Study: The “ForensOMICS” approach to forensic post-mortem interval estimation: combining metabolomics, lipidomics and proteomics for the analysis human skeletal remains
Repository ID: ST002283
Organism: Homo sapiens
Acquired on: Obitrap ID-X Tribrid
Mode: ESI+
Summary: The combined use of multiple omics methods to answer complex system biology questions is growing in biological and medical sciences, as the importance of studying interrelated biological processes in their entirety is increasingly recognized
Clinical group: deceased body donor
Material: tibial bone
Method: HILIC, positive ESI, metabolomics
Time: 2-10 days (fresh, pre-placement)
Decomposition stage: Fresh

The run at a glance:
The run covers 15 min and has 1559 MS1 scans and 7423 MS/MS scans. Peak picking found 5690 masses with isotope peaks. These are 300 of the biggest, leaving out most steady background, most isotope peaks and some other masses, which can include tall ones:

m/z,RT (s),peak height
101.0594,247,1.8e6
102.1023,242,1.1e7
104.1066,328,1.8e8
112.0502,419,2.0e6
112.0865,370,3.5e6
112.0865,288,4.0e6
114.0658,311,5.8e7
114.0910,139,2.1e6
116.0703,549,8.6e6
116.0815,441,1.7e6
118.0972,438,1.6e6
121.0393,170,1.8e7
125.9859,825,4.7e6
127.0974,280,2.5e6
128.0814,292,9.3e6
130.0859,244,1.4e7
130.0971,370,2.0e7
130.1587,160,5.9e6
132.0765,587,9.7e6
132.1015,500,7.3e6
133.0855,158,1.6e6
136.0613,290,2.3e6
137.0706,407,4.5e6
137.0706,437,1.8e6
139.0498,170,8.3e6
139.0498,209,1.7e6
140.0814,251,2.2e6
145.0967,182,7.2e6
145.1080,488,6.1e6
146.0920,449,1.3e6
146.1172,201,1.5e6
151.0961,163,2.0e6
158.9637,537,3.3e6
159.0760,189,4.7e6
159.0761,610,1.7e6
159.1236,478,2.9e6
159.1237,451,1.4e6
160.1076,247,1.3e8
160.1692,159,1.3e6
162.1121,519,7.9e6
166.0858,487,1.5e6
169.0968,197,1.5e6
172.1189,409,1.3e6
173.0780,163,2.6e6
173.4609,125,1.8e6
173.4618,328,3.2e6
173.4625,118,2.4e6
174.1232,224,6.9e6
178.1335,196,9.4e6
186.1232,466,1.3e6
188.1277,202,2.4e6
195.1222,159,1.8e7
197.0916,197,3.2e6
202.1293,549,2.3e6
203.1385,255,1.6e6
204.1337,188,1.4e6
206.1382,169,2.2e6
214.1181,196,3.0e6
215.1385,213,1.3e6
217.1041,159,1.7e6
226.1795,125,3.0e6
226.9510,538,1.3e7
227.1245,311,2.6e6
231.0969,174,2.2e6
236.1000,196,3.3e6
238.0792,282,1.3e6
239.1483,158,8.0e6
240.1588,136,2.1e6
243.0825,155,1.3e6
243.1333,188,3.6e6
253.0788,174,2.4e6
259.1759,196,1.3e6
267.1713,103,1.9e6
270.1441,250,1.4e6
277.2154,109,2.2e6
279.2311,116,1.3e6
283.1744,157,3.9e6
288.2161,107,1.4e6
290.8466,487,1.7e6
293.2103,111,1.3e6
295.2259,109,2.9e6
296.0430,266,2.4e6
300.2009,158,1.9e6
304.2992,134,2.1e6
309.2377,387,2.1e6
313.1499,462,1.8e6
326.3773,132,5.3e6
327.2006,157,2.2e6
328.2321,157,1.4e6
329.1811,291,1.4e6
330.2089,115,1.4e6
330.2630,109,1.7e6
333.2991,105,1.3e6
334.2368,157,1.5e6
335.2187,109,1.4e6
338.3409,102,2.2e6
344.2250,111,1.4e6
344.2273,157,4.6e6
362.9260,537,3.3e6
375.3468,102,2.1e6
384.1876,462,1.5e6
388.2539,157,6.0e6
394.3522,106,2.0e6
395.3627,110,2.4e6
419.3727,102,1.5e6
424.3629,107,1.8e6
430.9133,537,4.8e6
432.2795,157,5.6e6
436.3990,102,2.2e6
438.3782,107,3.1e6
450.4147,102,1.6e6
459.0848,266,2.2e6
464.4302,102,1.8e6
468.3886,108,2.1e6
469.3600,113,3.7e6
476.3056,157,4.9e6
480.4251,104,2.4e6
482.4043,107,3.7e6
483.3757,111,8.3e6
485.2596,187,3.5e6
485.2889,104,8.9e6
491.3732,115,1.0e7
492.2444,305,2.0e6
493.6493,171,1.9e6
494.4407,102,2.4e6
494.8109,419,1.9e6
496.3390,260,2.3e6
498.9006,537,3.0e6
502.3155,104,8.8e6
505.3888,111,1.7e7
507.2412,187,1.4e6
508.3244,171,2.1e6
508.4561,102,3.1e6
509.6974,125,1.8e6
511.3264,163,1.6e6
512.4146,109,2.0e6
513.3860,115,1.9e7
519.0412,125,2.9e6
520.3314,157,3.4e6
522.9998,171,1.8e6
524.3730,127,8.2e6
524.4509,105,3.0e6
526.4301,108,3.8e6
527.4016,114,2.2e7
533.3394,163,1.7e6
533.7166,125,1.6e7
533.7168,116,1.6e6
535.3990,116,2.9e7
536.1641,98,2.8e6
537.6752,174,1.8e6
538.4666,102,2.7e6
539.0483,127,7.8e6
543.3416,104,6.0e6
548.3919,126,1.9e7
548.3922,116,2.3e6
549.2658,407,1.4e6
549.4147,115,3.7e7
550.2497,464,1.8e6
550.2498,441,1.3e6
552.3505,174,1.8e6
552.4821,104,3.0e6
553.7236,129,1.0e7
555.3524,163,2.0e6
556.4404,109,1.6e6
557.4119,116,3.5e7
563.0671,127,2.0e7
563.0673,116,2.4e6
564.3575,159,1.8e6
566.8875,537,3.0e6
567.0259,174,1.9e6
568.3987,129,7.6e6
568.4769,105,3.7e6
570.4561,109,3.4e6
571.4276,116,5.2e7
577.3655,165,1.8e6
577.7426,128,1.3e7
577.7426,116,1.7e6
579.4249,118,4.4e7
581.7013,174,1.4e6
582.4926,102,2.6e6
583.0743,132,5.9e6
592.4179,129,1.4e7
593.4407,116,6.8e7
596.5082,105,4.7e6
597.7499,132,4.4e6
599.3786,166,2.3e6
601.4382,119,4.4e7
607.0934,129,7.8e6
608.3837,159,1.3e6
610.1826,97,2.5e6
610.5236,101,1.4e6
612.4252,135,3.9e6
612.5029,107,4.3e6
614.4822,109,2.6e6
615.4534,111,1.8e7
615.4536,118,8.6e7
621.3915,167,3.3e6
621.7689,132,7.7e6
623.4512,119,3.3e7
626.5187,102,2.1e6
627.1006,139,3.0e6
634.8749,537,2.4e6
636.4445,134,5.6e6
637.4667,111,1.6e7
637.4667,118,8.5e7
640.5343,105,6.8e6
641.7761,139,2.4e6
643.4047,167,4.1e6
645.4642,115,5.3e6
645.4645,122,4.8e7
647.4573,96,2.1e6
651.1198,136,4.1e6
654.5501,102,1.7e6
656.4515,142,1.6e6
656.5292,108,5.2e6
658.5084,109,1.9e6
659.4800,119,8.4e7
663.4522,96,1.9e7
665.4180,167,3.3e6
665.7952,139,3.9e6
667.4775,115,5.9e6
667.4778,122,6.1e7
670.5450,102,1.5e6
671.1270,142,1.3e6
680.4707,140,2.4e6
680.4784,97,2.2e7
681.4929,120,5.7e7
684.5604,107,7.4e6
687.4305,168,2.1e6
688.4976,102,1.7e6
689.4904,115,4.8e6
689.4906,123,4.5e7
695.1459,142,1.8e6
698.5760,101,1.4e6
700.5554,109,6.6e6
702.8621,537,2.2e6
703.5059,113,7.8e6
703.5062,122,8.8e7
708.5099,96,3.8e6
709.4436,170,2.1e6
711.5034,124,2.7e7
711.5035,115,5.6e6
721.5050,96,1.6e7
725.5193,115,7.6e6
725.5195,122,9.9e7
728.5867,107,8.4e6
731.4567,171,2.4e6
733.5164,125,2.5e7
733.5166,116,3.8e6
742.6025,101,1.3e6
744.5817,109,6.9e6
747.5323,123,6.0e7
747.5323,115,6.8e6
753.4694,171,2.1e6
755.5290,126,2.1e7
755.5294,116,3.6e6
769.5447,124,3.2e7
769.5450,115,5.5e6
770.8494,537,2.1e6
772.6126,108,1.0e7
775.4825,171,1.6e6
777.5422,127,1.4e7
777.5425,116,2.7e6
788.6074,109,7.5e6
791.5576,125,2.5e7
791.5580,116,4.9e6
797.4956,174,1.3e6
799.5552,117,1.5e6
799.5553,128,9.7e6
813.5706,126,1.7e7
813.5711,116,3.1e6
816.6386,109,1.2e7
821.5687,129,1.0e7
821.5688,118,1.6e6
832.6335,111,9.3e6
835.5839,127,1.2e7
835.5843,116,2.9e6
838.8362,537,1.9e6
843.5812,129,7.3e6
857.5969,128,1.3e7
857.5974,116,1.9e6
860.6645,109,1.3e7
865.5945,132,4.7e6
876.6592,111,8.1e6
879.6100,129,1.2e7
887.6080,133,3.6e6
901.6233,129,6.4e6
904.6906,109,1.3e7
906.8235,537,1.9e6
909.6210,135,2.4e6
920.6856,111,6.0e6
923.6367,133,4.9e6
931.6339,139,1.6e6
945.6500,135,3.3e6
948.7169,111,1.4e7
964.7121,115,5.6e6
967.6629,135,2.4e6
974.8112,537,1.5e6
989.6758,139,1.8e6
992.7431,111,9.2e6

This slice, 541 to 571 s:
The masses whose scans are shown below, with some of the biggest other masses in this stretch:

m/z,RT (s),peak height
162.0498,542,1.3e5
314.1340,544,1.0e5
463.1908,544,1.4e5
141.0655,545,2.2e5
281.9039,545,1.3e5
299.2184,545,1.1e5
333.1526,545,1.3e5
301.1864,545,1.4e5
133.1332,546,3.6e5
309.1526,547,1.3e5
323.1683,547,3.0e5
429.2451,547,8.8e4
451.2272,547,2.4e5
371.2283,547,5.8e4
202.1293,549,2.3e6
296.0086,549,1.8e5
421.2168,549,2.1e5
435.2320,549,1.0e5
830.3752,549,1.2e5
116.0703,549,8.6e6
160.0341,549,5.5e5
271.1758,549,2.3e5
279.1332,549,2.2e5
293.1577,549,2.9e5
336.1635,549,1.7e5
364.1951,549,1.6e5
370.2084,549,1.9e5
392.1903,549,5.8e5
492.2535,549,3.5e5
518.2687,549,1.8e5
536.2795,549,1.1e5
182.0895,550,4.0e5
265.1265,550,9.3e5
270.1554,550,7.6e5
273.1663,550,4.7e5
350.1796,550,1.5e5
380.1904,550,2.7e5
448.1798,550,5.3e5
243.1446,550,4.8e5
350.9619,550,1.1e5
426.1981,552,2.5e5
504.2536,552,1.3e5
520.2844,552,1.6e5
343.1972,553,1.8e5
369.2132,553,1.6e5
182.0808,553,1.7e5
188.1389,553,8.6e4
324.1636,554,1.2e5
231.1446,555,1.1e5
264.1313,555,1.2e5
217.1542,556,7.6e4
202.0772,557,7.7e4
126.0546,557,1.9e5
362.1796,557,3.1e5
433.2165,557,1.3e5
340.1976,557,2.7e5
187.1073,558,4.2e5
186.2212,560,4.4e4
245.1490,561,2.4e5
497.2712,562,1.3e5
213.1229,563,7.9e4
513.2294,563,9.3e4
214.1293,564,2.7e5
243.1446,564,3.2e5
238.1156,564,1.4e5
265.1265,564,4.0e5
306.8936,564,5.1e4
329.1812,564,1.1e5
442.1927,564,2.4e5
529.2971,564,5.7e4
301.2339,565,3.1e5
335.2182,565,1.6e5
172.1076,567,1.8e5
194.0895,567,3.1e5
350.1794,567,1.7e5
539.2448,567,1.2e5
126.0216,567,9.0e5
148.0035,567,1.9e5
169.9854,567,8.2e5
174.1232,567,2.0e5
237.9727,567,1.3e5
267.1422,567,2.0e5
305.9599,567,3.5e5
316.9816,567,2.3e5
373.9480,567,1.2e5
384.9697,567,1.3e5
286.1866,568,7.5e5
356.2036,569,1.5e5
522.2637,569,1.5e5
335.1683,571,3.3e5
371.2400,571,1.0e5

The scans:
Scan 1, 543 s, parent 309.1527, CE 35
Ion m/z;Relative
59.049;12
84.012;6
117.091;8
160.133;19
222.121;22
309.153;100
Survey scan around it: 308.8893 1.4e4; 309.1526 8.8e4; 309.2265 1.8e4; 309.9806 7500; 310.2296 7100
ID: C12H22N4NaO4+; most likely C12H22N4O4 as [M+Na]+. No structure assigned. This scan alone may not settle the call.

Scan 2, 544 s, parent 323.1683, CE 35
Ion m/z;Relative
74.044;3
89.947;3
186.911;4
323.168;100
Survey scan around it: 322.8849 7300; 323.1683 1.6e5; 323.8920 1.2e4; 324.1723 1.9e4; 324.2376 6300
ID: Ion formula C13H24N4NaO4+; adduct and structure open. This ion alone may not settle the call.

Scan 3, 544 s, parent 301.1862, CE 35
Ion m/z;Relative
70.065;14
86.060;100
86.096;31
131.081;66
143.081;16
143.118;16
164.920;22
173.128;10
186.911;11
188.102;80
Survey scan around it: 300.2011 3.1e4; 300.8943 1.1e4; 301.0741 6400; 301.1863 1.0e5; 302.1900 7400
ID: Peaks explained: 188.102 C7H14N3O3+, 131.081 C5H11N2O2+, 86.096 C5H12N+, 86.060 C4H8NO+. C13H25N4O4+; most likely C13H24N4O4 as [M+H]+. No structure assigned.
Chance of each structure for C13H24N4O4 [M+H]+:
- CC(C)CC(N)C(=O)NCC(=O)N1CC(O)CC1C(N)=O (in silico) 0.14
- CCC(C)C(N)C(=O)NCC(=O)N1CC(O)CC1C(N)=O (in silico) 0.08
- none of these 0.78

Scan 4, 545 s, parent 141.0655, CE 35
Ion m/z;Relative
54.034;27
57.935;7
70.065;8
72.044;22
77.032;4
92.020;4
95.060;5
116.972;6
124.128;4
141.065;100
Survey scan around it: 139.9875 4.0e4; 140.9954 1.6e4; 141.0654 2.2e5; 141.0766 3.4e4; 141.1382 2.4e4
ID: Fragments: 95.060 C5H7N2+, 72.044 C3H6NO+, 70.065 C4H8N+, 54.034 C3H4N+. C6H9N2O2+; most likely C6H8N2O2 as [M+H]+. No structure assigned.

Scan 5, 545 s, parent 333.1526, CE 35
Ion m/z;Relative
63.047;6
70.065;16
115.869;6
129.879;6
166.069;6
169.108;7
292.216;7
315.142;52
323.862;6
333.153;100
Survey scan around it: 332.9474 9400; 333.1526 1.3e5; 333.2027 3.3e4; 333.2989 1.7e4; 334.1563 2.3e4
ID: Losses from the precursor: H2O to 315.142. Ranked ion formulas (unconfirmed): C14H22N4NaO4+ 0.37. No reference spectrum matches.

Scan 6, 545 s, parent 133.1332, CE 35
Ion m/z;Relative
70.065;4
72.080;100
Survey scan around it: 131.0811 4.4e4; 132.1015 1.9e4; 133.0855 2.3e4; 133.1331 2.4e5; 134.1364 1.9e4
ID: Peaks explained: 72.080 C4H10N+, 70.065 C4H8N+. Ion formula C6H17N2O+; adduct and structure open.

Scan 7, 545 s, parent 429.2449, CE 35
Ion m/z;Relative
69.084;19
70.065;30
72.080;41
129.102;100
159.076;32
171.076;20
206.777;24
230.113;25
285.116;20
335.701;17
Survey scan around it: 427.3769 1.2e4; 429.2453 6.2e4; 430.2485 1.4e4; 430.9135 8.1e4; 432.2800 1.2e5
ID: No confident formula. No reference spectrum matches.

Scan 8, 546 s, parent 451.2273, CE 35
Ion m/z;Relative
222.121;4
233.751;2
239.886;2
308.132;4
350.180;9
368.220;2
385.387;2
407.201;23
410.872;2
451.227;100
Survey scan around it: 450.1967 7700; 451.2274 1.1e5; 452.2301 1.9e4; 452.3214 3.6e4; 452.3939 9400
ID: No confident formula. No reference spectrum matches.

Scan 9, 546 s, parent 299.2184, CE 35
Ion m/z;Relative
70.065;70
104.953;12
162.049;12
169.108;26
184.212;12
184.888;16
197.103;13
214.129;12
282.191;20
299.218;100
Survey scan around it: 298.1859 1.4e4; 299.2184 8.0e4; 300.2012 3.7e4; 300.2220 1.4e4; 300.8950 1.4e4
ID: Losses from the precursor: NH3 to 282.191. Tentative composition C13H27N6O2+. This scan alone may not settle the call.

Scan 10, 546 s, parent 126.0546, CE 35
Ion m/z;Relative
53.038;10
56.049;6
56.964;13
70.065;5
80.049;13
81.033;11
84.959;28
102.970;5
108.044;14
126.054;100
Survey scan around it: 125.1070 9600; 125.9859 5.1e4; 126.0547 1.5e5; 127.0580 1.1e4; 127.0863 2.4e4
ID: Losses from the precursor: H2O to 108.044, CH3NO to 81.033, CH2O2 to 80.049. Fragment formulas: 108.044 C6H6NO+, 80.049 C5H6N+. C6H8NO2+; most likely C6H7NO2 as [M+H]+. No structure assigned.
Chance of each structure for C6H7NO2 [M+H]+:
- 2-methyl-4H-1,4-oxazepin-5-one, CC1=CNC(=O)C=CO1 0.05
- 5-hydroxy-2-methyl-3H-pyridin-4-one, CC1=NC=C(O)C(=O)C1 0.04
- 5-hydroxy-6-methyl-3H-pyridin-4-one, CC1=C(O)C(=O)CC=N1 0.03
- none of these 0.88

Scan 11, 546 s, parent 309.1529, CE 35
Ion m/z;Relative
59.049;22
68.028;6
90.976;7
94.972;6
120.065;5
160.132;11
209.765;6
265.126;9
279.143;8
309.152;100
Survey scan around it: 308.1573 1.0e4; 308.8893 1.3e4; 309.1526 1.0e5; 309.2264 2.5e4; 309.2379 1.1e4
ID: Losses from the precursor: CH2O to 279.143. C12H22N4NaO4+; most likely C12H22N4O4 as [M+Na]+. No structure assigned. This scan alone may not settle the call.

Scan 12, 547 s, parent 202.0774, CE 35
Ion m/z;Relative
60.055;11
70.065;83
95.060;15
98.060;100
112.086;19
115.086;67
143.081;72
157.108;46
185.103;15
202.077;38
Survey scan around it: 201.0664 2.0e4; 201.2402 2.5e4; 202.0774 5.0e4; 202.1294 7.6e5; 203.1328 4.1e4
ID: No confident formula. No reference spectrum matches. The spectrum may be mixed.

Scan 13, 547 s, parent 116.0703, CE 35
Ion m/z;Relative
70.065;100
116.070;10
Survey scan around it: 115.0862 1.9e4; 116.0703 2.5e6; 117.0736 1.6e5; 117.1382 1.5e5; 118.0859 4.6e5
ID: Losses from the precursor: CH2O2 to 70.065. [M+H]+ of C5H9NO2, probably Proline, O=C(O)C1CCCN1. This scan alone may not settle the call.
Chance of each structure for C5H9NO2 [M+H]+:
- Proline, O=C(O)C1CCCN1 0.75
- 2-(prop-1-enylamino)acetic acid, CC=CNCC(=O)O 0.03
- none of these 0.22

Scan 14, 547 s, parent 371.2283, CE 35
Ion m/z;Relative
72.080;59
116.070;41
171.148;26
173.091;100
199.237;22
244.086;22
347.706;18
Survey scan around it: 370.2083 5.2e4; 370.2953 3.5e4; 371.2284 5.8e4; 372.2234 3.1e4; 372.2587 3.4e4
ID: Fragment formulas: 173.091 C7H13N2O3+, 171.148 C9H19N2O+, 116.070 C5H10NO2+, 72.080 C4H10N+. C17H31N4O5+; most likely C17H30N4O5 as [M+H]+. No structure assigned. Likely class: Polypeptides.
Chance of each structure for C17H30N4O5 [M+H]+:
- CC(C)C(N)C(=O)NC(C(=O)NCC(=O)N1CCCC1C(=O)O)C(C)C (in silico) 0.20
- none of these 0.80

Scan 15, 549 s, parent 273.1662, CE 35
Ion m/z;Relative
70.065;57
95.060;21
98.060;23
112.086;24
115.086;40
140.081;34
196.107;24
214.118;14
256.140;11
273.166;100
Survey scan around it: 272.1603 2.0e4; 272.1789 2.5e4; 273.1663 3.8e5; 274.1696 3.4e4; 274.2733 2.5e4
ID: Assigned product ions: 196.107 C9H14N3O2+, 140.081 C6H10N3O+, 115.086 C5H11N2O+, 112.086 C5H10N3+, 98.060 C5H8NO+, 70.065 C4H8N+. C10H21N6O3+; most likely C10H20N6O3 as [M+H]+. No structure assigned.

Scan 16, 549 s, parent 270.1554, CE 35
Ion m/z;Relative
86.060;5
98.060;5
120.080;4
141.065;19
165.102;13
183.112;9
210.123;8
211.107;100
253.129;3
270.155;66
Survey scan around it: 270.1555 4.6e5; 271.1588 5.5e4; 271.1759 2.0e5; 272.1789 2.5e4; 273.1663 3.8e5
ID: Fragment formulas: 211.107 C10H15N2O3+, 141.065 C6H9N2O2+. C11H20N5O3+; most likely C11H19N5O3 as [M+H]+. No structure assigned. Likely class: Carboxylic acids and derivatives.
Chance of each structure for C11H19N5O3 [M+H]+:
- N=C(N)NCCCC1NC(=O)C2CC(O)CN2C1=O (in silico) 0.20
- none of these 0.80

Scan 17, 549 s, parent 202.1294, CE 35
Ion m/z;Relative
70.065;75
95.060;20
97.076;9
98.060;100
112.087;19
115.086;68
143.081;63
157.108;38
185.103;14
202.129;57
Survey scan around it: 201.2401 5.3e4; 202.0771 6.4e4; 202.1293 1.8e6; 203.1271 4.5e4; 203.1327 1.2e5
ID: Fragments: 157.108 C6H13N4O+, 143.081 C6H11N2O2+, 115.086 C5H11N2O+, 98.060 C5H8NO+, 95.060 C5H7N2+, 70.065 C4H8N+. C7H16N5O2+; most likely C7H15N5O2 as [M+H]+. No structure assigned.
Chance of each structure for C7H15N5O2 [M+H]+:
- NC(N)=NCCCC(N)C(=O)NC=O (in silico) 0.08
- 5-(diaminomethylideneamino)-2-formamidopentanamide, NC(=O)C(CCCN=C(N)N)NC=O (in silico) 0.07
- 2-(diaminomethylideneamino)-5-formamidopentanamide, NC(=O)C(CCCNC=O)N=C(N)N 0.03
- none of these 0.82

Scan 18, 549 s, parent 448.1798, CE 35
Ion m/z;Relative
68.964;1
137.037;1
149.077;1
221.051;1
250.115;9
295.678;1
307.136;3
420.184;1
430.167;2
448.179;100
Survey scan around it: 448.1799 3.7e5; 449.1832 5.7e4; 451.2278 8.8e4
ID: Losses from the precursor: CO to 420.184. Assigned ions: 307.136 C12H20N4NaO4+, 250.115 C10H17N3NaO3+. Tentative composition C18H27N5NaO7+.

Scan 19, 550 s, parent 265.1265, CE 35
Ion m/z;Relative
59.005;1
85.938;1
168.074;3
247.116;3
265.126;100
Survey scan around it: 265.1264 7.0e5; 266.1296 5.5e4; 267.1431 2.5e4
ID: Losses from the precursor: H2O to 247.116. Assigned product ions: 247.116 C10H16N4NaO2+, 168.074 C5H11N3NaO2+. Tentative composition C10H18N4NaO3+.
Chance of each structure for C10H18N4O3 [M+Na]+:
- CC(NC(=O)CNC(=O)C1CCCN1)C(N)=O (in silico) 0.10
- none of these 0.90

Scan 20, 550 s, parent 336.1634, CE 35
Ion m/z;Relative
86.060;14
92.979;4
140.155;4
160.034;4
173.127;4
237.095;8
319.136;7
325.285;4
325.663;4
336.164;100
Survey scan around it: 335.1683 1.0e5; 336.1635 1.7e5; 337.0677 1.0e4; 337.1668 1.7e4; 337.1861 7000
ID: C13H23N5NaO4+; most likely C13H23N5O4 as [M+Na]+. No structure assigned. This ion alone may not settle the call.

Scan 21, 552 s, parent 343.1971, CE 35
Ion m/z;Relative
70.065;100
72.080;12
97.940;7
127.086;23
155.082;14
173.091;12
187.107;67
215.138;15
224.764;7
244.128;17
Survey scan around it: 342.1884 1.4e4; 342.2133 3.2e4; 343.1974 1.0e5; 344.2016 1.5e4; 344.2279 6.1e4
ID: Fragments: 187.107 C8H15N2O3+, 70.065 C4H8N+. C15H27N4O5+; most likely C15H26N4O5 as [M+H]+. No structure assigned. Likely class: Polypeptides.
Chance of each structure for C15H26N4O5 [M+H]+:
- CC(NC(=O)C1CCCN1C(=O)CNC(=O)C(N)C(C)C)C(=O)O (in silico) 0.23
- none of these 0.77

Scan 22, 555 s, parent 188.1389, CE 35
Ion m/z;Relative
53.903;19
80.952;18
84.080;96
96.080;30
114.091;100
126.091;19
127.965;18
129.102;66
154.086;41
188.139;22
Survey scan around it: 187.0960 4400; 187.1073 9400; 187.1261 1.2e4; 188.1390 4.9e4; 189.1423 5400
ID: Fragment formulas: 129.102 C6H13N2O+, 126.091 C7H12NO+, 114.091 C6H12NO+, 96.080 C6H10N+, 84.080 C5H10N+. C8H18N3O2+; most likely C8H17N3O2 as [M+H]+. No structure assigned.
Chance of each structure for C8H17N3O2 [M+H]+:
- 6-amino-N-(2-amino-2-oxoethyl)hexanamide, NCCCCCC(=O)NCC(N)=O 0.12
- NCCCCCC(=O)NC(=O)CN (in silico) 0.08
- none of these 0.80

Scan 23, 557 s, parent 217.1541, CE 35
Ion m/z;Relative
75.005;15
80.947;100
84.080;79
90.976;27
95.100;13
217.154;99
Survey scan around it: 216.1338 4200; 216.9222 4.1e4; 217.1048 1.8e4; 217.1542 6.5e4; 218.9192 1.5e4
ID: Ion formula C10H21N2O3+; adduct and structure open. This scan alone may not settle the call.

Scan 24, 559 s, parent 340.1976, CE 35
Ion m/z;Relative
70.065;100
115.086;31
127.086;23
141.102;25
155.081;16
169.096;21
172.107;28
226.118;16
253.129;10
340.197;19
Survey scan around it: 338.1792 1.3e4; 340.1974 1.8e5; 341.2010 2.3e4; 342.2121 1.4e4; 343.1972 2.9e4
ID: Peaks explained: 172.107 C7H14N3O2+, 169.096 C8H13N2O2+, 141.102 C7H13N2O+, 127.086 C6H11N2O+, 115.086 C5H11N2O+, 70.065 C4H8N+. C15H26N5O4+; most likely C15H25N5O4 as [M+H]+. No structure assigned.
Chance of each structure for C15H25N5O4 [M+H]+:
- CC(NC(=O)C1CCCN1)C(=O)NCC(=O)N1CCCC1C(N)=O (in silico) 0.15
- none of these 0.85

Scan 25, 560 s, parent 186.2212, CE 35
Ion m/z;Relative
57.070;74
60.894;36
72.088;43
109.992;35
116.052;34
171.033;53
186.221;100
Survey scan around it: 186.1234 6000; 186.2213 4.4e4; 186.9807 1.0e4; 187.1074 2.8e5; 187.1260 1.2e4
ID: Ion formula C12H28N+; adduct and structure open. Much of the strong signal is not assigned to this ion.

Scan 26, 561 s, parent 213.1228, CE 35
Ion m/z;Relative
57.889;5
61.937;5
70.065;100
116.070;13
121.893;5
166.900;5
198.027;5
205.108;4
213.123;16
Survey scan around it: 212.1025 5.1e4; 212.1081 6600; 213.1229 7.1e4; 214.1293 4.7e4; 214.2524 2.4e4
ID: Assigned ions: 116.070 C5H10NO2+, 70.065 C4H8N+. C10H17N2O3+; most likely C10H16N2O3 as [M+H]+. No structure assigned.
Chance of each structure for C10H16N2O3 [M+H]+:
- Pro-Pro, O=C(O)C1CCCN1C(=O)C1CCCN1 0.27
- none of these 0.73

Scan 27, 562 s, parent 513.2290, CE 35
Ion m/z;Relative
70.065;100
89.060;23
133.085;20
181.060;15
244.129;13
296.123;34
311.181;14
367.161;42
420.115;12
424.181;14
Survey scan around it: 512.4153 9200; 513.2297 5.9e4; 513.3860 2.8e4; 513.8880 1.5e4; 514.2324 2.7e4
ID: Peaks explained: 296.123 C13H18N3O5+, 70.065 C4H8N+. Tentative composition C21H33N6O9+.

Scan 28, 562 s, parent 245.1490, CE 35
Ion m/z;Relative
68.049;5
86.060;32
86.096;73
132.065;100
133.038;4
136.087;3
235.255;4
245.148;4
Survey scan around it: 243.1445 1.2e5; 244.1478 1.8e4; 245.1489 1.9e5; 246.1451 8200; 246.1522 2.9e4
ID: Fragment formulas: 132.065 C5H10NO3+, 86.096 C5H12N+, 86.060 C4H8NO+, 68.049 C4H6N+. Likely CC(C)CC(N)C(=O)N1CC(O)CC1C(=O)O or a close isomer (C11H20N2O4, [M+H]+). Likely class: Carboxylic acids and derivatives.

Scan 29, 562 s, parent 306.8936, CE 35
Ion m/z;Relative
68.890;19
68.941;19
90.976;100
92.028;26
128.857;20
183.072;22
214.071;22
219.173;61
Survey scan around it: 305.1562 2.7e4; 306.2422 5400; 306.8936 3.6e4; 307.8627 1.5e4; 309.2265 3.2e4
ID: Reads as inorganic or metal-containing ion. This scan alone may not settle the call.

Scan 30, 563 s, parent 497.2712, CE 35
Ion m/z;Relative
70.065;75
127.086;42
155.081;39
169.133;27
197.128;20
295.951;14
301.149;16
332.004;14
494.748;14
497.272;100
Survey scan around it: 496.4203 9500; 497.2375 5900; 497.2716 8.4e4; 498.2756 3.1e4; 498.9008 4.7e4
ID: Fragments: 127.086 C6H11N2O+, 70.065 C4H8N+. C22H37N6O7+; most likely C22H36N6O7 as [M+H]+. No structure assigned. Likely class: Polypeptides.

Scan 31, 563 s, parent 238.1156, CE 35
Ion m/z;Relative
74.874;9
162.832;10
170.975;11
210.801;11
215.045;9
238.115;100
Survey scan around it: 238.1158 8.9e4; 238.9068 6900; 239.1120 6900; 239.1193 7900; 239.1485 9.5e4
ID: Ion formula C9H17N3NaO3+; adduct and structure open. This ion alone may not settle the call.

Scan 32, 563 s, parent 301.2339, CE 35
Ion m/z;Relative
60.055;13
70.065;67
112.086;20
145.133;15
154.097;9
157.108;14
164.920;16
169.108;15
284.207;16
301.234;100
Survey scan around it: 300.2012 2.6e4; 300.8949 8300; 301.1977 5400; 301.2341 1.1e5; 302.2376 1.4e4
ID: Fragment formulas: 284.207 C13H26N5O2+, 145.133 C7H17N2O+, 112.086 C5H10N3+, 70.065 C4H8N+. C13H29N6O2+; most likely C13H28N6O2 as [M+H]+. No structure assigned. Likely class: Carboxylic acids and derivatives.
Chance of each structure for C13H28N6O2 [M+H]+:
- CC(C)CCNC(=O)CNC(=O)C(N)CCCN=C(N)N (in silico) 0.09
- CCC(C)CNC(=O)CNC(=O)C(N)CCCN=C(N)N (in silico) 0.08
- none of these 0.83

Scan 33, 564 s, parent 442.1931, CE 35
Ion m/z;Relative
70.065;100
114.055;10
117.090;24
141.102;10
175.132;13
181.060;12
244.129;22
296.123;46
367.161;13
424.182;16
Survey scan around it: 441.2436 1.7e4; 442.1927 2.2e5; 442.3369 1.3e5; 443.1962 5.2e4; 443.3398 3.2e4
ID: Reads as metal adduct ion.

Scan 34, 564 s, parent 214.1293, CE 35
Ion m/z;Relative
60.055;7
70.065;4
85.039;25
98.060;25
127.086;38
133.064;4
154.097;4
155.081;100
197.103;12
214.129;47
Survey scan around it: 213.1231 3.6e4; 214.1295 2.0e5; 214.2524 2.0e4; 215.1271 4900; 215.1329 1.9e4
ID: Assigned ions: 155.081 C7H11N2O2+, 127.086 C6H11N2O+. C8H16N5O2+; most likely C8H15N5O2 as [M+H]+. No structure assigned. Likely class: Carboxylic acids and derivatives.
Chance of each structure for C8H15N5O2 [M+H]+:
- 2-[3-[(2S)-3,6-dioxopiperazin-2-yl]propyl]guanidine, NC(N)=NCCCC1NC(=O)CNC1=O 0.46
- none of these 0.54

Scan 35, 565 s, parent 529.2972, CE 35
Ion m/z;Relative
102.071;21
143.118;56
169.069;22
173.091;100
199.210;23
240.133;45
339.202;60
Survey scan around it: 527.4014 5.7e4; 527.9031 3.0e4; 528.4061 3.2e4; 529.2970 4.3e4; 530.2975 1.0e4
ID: C23H41N6O8+; most likely C23H40N6O8 as [M+H]+. No structure assigned. This scan alone may not settle the call.

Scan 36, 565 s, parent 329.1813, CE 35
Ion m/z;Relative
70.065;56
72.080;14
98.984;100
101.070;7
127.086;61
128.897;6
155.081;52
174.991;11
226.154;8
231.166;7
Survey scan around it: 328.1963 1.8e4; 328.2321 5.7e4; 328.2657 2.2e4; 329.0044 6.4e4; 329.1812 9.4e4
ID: Peaks explained: 155.081 C7H11N2O2+, 127.086 C6H11N2O+, 70.065 C4H8N+. C14H25N4O5+; most likely C14H24N4O5 as [M+H]+. No structure assigned. Likely class: Polypeptides.
Chance of each structure for C14H24N4O5 [M+H]+:
- CC(C)C(NC(=O)C1CCCN1C(=O)CN)C(=O)NCC(=O)O (in silico) 0.19
- none of these 0.81

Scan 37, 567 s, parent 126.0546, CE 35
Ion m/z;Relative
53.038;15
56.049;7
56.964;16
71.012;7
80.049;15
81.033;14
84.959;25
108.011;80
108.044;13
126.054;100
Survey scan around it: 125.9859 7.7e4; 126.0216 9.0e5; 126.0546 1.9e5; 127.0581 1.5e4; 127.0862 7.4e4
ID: Assigned product ions: 81.033 C5H5O+, 80.049 C5H6N+, 53.038 C4H5+. C6H8NO2+; most likely C6H7NO2 as [M+H]+. No structure assigned. The spectrum may be mixed.

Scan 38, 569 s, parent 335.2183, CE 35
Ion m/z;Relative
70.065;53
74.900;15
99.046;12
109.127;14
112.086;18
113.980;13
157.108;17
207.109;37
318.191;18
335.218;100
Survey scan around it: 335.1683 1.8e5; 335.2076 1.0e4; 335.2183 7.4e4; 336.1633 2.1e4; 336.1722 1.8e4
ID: Losses from the precursor: NH3 to 318.191. Tentative composition C16H27N6O2+. This scan alone may not settle the call. The spectrum may be mixed.

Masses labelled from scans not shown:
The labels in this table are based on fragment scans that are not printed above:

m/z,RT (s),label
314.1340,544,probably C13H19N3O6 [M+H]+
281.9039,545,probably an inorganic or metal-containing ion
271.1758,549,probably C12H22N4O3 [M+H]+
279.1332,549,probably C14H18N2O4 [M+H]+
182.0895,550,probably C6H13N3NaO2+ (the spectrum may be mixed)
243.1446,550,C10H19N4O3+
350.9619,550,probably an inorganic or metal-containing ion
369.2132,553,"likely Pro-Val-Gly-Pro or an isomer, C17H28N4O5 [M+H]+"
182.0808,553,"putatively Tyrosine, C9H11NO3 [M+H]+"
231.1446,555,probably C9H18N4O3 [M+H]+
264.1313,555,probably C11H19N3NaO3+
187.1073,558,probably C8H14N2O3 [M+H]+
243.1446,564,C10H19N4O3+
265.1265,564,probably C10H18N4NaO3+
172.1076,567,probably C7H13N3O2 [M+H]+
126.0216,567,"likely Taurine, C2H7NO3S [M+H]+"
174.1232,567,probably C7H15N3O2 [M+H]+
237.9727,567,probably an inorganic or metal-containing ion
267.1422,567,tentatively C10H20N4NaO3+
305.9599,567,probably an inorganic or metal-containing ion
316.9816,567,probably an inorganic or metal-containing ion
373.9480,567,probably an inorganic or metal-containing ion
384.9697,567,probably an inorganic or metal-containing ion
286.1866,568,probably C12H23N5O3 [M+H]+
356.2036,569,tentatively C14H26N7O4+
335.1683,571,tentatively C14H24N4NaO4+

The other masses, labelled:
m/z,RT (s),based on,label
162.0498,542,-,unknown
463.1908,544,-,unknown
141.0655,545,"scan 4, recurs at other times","probably C6H8N2O2 [M+H]+ (perhaps background, or a peak's tail)"
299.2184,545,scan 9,tentatively C13H27N6O2+
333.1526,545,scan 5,unknown
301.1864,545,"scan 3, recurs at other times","probably C13H24N4O4 [M+H]+ (perhaps background, or a peak's tail)"
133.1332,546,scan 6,C6H17N2O+
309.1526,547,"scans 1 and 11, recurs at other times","probably C12H22N4O4 [M+Na]+ (perhaps background, or a peak's tail)"
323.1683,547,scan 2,probably C13H24N4NaO4+
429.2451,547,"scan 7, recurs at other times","unknown (perhaps background, or a peak's tail)"
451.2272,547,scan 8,unknown
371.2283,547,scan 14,probably C17H30N4O5 [M+H]+
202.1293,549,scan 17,probably C7H15N5O2 [M+H]+
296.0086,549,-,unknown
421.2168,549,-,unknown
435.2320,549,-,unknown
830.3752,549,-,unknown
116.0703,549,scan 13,"likely Proline, C5H9NO2 [M+H]+"
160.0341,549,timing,probably [M+2Na-H]+ of the molecule that gives 116.0703 (likely Proline)
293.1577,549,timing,probably [M+Na]+ of the molecule that gives 271.1758 (C12H22N4O3)
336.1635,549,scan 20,probably C13H23N5O4 [M+Na]+
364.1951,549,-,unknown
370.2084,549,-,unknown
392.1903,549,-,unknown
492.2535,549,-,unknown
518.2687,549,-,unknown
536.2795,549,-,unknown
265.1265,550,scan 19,tentatively C10H18N4NaO3+
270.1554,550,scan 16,probably C11H19N5O3 [M+H]+
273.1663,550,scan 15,probably C10H20N6O3 [M+H]+
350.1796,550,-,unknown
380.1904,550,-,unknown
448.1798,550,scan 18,tentatively C18H27N5NaO7+
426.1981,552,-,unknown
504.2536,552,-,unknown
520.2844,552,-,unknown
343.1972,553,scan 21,probably C15H26N4O5 [M+H]+
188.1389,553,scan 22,probably C8H17N3O2 [M+H]+
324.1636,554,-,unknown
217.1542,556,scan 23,probably C10H21N2O3+
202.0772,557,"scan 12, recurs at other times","unknown (perhaps background, or a peak's tail)"
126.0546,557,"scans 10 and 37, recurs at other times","probably C6H7NO2 [M+H]+ (perhaps background, or a peak's tail)"
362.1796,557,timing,probably [M+Na]+ of the molecule that gives 340.1976 (C15H25N5O4)
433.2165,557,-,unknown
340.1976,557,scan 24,probably C15H25N5O4 [M+H]+
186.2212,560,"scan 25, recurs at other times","probably C12H28N+ (the spectrum may be mixed) (perhaps background, or a peak's tail)"
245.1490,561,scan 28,"likely CC(C)CC(N)C(=O)N1CC(O)CC1C(=O)O or an isomer, C11H20N2O4 [M+H]+"
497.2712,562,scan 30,probably C22H36N6O7 [M+H]+
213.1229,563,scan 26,probably C10H16N2O3 [M+H]+
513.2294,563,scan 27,tentatively C21H33N6O9+
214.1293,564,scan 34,probably C8H15N5O2 [M+H]+
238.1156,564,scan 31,probably C9H17N3NaO3+
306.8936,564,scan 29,probably an inorganic or metal-containing ion
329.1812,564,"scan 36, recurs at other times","probably C14H24N4O5 [M+H]+ (perhaps background, or a peak's tail)"
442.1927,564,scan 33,probably a metal adduct ion
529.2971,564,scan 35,probably C23H40N6O8 [M+H]+
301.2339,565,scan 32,probably C13H28N6O2 [M+H]+
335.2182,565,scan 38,tentatively C16H27N6O2+ (the spectrum may be mixed)
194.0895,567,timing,probably [M+Na]+ of the molecule that gives 172.1076 (C7H13N3O2)
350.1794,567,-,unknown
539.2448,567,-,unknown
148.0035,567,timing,probably [M+Na]+ of the molecule that gives 126.0216 (likely Taurine)
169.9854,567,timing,probably [M+2Na-H]+ of the molecule that gives 126.0216 (likely Taurine)
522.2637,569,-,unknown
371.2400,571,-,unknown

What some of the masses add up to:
- At 549 s, 2 masses probably come from one molecule, likely Proline (C5H9NO2): 116.0703 [M+H]+ and 160.0341 [M+2Na-H]+.
- At 549 s, 2 masses probably come from one molecule, C12H22N4O3: 271.1758 [M+H]+ and 293.1577 [M+Na]+.
- At 557 s, 2 masses probably come from one molecule, C15H25N5O4: 340.1976 [M+H]+ and 362.1796 [M+Na]+.
- At 567 s, 2 masses probably come from one molecule, C7H13N3O2: 172.1076 [M+H]+ and 194.0895 [M+Na]+.
- At 567 s, 3 masses probably come from one molecule, likely Taurine (C2H7NO3S): 126.0216 [M+H]+, 148.0035 [M+Na]+ and 169.9854 [M+2Na-H]+.